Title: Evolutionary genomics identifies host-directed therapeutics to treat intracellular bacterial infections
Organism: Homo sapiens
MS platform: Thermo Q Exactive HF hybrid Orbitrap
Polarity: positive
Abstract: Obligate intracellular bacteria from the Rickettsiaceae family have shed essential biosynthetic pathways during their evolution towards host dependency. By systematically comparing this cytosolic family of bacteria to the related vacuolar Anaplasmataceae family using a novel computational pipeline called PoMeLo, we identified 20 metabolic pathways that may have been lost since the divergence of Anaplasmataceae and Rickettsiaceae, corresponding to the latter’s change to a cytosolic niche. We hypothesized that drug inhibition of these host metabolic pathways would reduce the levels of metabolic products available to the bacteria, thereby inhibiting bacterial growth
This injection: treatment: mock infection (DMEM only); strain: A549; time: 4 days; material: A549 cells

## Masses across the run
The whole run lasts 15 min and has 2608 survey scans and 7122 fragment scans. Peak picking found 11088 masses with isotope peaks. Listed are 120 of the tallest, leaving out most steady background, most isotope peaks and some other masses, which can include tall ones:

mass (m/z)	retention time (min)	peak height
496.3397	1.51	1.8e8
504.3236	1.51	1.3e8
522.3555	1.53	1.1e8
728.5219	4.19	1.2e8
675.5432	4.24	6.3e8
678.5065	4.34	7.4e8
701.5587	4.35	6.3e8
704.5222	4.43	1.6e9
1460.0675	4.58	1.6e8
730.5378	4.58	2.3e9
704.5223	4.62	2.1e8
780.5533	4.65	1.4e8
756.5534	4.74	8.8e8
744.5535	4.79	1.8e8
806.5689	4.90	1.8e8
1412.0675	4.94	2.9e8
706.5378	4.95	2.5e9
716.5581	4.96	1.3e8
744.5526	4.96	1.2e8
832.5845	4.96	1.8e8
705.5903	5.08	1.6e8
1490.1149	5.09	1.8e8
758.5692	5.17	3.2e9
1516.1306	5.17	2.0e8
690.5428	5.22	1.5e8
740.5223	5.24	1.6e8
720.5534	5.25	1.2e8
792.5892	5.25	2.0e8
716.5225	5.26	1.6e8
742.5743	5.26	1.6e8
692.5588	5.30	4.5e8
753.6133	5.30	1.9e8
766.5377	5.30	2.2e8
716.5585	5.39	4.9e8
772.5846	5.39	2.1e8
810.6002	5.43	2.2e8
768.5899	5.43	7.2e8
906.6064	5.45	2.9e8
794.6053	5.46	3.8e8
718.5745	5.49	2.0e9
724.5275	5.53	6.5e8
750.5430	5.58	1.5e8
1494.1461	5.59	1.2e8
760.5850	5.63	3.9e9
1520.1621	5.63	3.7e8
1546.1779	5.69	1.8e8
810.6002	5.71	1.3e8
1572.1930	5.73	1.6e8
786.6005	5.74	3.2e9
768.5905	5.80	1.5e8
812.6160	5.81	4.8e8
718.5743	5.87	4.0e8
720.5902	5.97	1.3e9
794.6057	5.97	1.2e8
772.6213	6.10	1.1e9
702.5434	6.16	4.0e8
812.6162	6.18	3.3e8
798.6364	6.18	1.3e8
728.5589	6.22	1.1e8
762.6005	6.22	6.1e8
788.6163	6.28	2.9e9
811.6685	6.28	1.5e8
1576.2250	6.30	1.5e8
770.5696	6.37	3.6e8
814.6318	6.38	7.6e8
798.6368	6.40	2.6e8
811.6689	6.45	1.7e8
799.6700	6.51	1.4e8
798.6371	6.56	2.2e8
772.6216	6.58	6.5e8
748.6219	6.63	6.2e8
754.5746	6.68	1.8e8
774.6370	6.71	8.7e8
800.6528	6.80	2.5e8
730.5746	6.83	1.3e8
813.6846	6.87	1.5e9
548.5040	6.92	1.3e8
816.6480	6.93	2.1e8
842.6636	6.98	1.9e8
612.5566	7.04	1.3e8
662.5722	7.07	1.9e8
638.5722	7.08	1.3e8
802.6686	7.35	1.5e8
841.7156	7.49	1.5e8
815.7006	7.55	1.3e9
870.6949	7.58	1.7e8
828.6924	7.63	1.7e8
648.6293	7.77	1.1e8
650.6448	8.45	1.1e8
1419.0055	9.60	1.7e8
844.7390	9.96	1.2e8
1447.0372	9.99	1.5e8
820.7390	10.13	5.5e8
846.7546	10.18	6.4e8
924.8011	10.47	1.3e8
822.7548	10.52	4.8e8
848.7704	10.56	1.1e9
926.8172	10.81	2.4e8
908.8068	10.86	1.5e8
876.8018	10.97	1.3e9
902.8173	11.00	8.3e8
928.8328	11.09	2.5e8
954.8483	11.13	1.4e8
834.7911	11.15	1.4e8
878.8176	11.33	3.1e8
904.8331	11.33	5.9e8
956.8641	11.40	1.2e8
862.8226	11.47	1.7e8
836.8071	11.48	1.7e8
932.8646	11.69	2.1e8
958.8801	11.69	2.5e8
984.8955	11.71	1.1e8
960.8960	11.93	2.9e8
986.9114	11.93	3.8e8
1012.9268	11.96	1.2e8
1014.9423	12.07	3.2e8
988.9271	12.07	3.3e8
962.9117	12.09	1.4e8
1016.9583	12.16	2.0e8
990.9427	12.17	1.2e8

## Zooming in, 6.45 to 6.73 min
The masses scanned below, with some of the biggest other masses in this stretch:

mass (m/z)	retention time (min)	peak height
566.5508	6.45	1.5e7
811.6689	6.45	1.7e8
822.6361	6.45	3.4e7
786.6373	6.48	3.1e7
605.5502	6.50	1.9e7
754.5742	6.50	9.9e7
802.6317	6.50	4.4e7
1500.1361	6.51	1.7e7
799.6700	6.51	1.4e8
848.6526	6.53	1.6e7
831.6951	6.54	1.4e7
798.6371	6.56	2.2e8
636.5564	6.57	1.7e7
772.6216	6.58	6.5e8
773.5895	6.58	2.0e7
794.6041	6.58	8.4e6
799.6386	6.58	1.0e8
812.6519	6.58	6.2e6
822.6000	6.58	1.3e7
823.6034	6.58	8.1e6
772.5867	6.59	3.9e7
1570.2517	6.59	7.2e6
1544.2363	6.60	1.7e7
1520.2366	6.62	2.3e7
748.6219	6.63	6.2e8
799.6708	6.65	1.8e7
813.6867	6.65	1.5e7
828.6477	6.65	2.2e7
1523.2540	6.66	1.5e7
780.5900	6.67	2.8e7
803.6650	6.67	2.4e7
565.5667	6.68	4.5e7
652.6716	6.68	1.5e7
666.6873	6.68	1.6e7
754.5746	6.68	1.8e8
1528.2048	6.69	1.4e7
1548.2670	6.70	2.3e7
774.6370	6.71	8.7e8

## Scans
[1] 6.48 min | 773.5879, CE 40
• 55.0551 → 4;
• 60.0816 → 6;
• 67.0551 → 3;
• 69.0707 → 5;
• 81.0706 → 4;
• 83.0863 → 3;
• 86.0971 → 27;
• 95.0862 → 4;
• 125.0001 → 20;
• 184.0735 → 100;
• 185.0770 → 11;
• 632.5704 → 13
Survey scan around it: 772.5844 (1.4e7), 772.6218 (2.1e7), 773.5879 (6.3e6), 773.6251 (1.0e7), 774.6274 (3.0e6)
Composition C43H83NO8P+; not identified further. (p = 0.97) Likely class: Glycerophospholipids. The selected precursor is its M+1 isotope peak. The spectrum may be mixed.

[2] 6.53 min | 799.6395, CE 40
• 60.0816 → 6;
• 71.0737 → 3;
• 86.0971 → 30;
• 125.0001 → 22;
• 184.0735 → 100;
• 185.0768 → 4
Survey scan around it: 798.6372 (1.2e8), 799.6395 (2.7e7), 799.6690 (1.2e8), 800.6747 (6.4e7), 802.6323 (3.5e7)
Likely the lipid PC O-38:3 (C46H88NO7P, [M+H]+). The selected precursor is its M+1 isotope peak. (p = 0.87) The spectrum may be mixed.

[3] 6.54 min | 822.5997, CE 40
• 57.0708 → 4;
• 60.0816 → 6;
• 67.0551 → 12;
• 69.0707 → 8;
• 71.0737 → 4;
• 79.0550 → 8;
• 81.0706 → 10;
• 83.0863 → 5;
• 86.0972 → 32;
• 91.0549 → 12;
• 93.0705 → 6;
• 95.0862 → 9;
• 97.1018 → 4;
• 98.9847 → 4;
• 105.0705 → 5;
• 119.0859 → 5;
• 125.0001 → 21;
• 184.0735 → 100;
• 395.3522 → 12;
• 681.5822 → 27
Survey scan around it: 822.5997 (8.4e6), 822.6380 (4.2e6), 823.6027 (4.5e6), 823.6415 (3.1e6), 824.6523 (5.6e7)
Tentative composition C47H85NO8P+. (p = 0.86).
Annotated peaks: 57.0708 = C4H9+; 60.0816 = C3H10N+; 67.0551 = C5H7+; 69.0707 = C5H9+; 79.0550 = C6H7+; 81.0706 = C6H9+; 83.0863 = C6H11+; 86.0972 = C5H12N+; 91.0549 = C7H7+; 93.0705 = C7H9+; 95.0862 = C7H11+; 105.0705 = C8H9+; 119.0859 = C9H11+; 125.0001 = C2H6O4P+; 184.0735 = C5H15NO4P+

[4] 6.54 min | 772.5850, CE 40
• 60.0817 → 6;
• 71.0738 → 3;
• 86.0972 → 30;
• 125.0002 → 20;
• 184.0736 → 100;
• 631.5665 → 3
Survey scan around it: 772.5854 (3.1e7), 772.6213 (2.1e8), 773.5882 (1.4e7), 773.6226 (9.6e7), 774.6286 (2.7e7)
Tentative composition C43H83NO8P+.
Annotated peaks: 60.0817 = C3H10N+; 86.0972 = C5H12N+; 125.0002 = C2H6O4P+; 184.0736 = C5H15NO4P+

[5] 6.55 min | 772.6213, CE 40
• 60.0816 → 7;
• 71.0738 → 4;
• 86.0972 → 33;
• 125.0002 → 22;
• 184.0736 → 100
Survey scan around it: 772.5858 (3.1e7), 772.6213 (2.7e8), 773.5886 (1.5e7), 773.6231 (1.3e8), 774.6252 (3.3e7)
Level 3: PC O-36:2 | C44H86NO7P | [M+H]+.
Annotated peaks: 60.0816 = C3H10N+; 86.0972 = C5H12N+; 125.0002 = C2H6O4P+; 184.0736 = C5H15NO4P+

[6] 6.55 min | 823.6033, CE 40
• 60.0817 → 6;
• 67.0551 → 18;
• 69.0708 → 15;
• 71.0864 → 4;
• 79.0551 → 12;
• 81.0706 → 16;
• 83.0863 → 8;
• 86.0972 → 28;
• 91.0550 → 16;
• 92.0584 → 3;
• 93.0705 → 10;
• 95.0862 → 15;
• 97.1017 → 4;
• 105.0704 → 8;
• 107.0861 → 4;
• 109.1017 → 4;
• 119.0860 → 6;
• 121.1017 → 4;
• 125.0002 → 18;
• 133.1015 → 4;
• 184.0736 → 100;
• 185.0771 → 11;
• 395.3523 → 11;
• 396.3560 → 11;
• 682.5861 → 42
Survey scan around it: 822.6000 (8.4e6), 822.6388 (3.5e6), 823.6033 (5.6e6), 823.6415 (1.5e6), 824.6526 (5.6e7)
Tentative composition C47H85NO8P+. The selected precursor is its M+1 isotope peak. (p = 0.84)

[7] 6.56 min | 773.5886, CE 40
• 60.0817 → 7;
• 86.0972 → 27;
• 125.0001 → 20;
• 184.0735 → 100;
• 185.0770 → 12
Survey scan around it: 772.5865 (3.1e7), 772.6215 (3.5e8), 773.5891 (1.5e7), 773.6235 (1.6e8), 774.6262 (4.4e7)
Tentative composition C43H83NO8P+. The spectrum may be mixed.

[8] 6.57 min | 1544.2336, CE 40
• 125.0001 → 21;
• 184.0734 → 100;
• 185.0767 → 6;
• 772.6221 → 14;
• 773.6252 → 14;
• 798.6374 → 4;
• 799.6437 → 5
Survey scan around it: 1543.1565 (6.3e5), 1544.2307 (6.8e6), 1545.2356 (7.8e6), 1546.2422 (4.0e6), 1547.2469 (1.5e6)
Appears at about the same time as scan 5, and the two masses fit one molecule, C44H86NO7P, as [M+H]+ there and [2M+H]+ here. [2M+H]+ of PC O-36:2, C44H86NO7P. This ion alone may not settle the call. (p = 0.92).
Annotated peaks: 125.0001 = C2H6O4P+; 184.0734 = C5H15NO4P+

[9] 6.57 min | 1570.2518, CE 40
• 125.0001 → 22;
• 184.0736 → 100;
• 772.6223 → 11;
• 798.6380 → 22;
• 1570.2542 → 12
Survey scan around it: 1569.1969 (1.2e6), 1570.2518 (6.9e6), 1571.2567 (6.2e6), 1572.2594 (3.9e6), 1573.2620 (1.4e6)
Likely the lipid PC O-36:1 (C44H88NO7P, [2M+Na]+). This ion alone may not settle the call. (p = 0.75)

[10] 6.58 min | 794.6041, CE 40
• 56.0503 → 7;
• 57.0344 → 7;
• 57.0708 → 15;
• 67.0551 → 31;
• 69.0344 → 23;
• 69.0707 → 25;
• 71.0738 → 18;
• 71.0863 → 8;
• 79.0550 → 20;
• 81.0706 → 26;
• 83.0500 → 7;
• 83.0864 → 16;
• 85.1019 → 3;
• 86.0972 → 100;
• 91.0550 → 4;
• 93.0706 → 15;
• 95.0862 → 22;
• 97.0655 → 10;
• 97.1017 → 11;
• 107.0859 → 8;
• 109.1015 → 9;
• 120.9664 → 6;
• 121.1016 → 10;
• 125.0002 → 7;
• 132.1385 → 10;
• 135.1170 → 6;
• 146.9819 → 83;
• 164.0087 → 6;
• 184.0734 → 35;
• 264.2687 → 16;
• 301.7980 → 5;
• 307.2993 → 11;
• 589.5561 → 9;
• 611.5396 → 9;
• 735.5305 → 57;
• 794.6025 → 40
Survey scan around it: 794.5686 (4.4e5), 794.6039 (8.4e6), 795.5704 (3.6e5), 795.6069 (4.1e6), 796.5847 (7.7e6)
Comes out with scan 5, and together they fit one molecule, C44H86NO7P, as [M+H]+ there and [M+Na]+ here. A weak lead: PC O-36:2, C44H86NO7P, [M+Na]+. (p = 0.56).
Annotated peaks: 56.0503 = C3H6N+; 57.0344 = C3H5O+; 57.0708 = C4H9+; 67.0551 = C5H7+; 69.0344 = C4H5O+; 69.0707 = C5H9+; 71.0863 = C5H11+; 79.0550 = C6H7+; 81.0706 = C6H9+; 83.0500 = C5H7O+; 83.0864 = C6H11+; 86.0972 = C5H12N+; 91.0550 = C7H7+; 93.0706 = C7H9+; 95.0862 = C7H11+; 97.0655 = C6H9O+; 97.1017 = C7H13+; 107.0859 = C8H11+; 109.1015 = C8H13+; 121.1016 = C9H13+; 132.1385 = C7H18NO+; 135.1170 = C10H15+; 146.9819 = C2H5NaO4P+; 164.0087 = C2H8NNaO4P+; 264.2687 = C16H35NNa+; 307.2993 = C19H40NaO+; 589.5561 = C37H74NaO3+; 611.5396 = C39H72NaO3+; 794.6025 = C44H86NNaO7P+ precursor

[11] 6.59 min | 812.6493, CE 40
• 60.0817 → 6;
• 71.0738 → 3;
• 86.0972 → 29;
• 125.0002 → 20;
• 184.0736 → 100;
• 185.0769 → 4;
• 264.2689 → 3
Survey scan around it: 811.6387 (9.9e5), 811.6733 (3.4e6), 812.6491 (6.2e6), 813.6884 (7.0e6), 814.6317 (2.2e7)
Tentative composition C47H91NO7P+. (p = 0.83).
Annotated peaks: 60.0817 = C3H10N+; 86.0972 = C5H12N+; 125.0002 = C2H6O4P+; 184.0736 = C5H15NO4P+

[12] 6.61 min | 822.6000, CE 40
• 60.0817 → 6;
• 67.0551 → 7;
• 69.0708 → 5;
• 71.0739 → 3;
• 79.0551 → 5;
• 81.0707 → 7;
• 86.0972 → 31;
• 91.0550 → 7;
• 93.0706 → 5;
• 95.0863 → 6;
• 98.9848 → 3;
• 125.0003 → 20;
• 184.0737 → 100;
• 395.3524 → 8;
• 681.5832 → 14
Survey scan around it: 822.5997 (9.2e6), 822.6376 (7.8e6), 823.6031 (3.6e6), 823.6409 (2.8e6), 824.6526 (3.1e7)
Tentative composition C47H85NO8P+. (p = 0.86).
Annotated peaks: 60.0817 = C3H10N+; 67.0551 = C5H7+; 69.0708 = C5H9+; 79.0551 = C6H7+; 81.0707 = C6H9+; 86.0972 = C5H12N+; 91.0550 = C7H7+; 93.0706 = C7H9+; 95.0863 = C7H11+; 125.0003 = C2H6O4P+; 184.0737 = C5H15NO4P+

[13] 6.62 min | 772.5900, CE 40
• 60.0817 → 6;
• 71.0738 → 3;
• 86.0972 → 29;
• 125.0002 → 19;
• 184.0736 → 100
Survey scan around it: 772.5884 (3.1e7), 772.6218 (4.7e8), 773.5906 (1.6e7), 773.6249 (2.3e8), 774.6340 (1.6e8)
Fragments with one fitting formula: 86.0972 C5H12N+, 60.0817 C3H10N+. The spectrum may be mixed.

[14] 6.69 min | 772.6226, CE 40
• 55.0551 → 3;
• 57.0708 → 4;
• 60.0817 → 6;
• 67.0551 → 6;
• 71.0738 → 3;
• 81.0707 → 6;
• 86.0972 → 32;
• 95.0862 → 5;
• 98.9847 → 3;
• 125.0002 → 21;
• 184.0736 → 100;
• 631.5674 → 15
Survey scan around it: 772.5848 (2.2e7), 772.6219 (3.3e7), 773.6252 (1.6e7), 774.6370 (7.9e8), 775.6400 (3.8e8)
Level 3: PC O-36:2 | C44H86NO7P | [M+H]+. Sum composition; the individual chains are not resolved.
Annotated peaks: 60.0817 = C3H10N+; 67.0551 = C5H7+; 81.0707 = C6H9+; 86.0972 = C5H12N+; 95.0862 = C7H11+; 125.0002 = C2H6O4P+; 184.0736 = C5H15NO4P+

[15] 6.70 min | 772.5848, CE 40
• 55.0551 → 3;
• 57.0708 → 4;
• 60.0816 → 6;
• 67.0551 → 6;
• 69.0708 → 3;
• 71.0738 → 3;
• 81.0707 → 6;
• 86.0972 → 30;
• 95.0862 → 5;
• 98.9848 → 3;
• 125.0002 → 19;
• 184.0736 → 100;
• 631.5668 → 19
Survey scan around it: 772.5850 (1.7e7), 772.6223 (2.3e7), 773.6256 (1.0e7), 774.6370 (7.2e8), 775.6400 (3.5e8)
Composition C43H83NO8P+; not identified further. (p = 0.99). Likely class: Glycerophospholipids.
Annotated peaks: 57.0708 = C4H9+; 60.0816 = C3H10N+; 67.0551 = C5H7+; 81.0707 = C6H9+; 86.0972 = C5H12N+; 95.0862 = C7H11+; 125.0002 = C2H6O4P+; 184.0736 = C5H15NO4P+

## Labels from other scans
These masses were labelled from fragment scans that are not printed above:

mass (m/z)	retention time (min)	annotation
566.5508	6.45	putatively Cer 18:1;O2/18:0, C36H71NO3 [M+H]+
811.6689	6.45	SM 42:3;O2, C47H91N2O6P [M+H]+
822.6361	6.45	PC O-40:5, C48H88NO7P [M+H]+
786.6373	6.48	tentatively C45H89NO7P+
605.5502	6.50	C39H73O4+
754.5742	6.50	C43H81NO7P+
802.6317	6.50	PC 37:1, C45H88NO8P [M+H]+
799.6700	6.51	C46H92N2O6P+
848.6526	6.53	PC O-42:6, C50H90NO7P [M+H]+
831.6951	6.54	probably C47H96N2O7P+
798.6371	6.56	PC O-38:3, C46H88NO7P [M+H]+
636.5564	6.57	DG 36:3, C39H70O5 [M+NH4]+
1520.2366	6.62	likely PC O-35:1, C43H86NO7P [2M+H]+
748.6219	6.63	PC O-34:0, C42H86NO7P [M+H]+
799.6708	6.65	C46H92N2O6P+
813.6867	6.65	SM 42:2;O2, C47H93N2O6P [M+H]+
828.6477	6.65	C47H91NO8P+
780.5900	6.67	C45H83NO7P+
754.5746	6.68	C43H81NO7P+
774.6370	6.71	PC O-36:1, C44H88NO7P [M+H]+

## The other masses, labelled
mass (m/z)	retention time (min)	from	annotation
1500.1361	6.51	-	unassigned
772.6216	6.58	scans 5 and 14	PC O-36:2, C44H86NO7P [M+H]+
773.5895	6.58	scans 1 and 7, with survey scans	probably an isotope peak of 772.5867
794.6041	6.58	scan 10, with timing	probably [M+Na]+ of the molecule that gives 772.6216 (PC O-36:2)
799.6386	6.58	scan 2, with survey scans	probably an isotope peak of 798.6371
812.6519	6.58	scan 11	tentatively C47H91NO7P+
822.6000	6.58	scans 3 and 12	tentatively C47H85NO8P+
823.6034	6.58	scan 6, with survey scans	probably an isotope peak of 822.6000
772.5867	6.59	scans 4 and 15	tentatively C43H83NO8P+
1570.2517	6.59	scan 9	likely PC O-36:1, C44H88NO7P [2M+Na]+
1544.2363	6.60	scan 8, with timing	probably [2M+H]+ of the molecule that gives 772.6216 (PC O-36:2)
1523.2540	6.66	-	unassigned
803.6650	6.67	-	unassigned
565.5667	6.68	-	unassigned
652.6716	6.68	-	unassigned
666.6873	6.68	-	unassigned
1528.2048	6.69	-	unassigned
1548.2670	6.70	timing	probably [2M+H]+ of the molecule that gives 774.6370 (PC O-36:1)

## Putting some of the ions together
- At 6.58 min, 3 masses probably come from one molecule, PC O-36:2 (C44H86NO7P): 772.6216 [M+H]+, 794.6041 [M+Na]+ and 1544.2363 [2M+H]+.
- At 6.71 min, 2 masses probably come from one molecule, PC O-36:1 (C44H88NO7P): 774.6370 [M+H]+ and 1548.2670 [2M+H]+.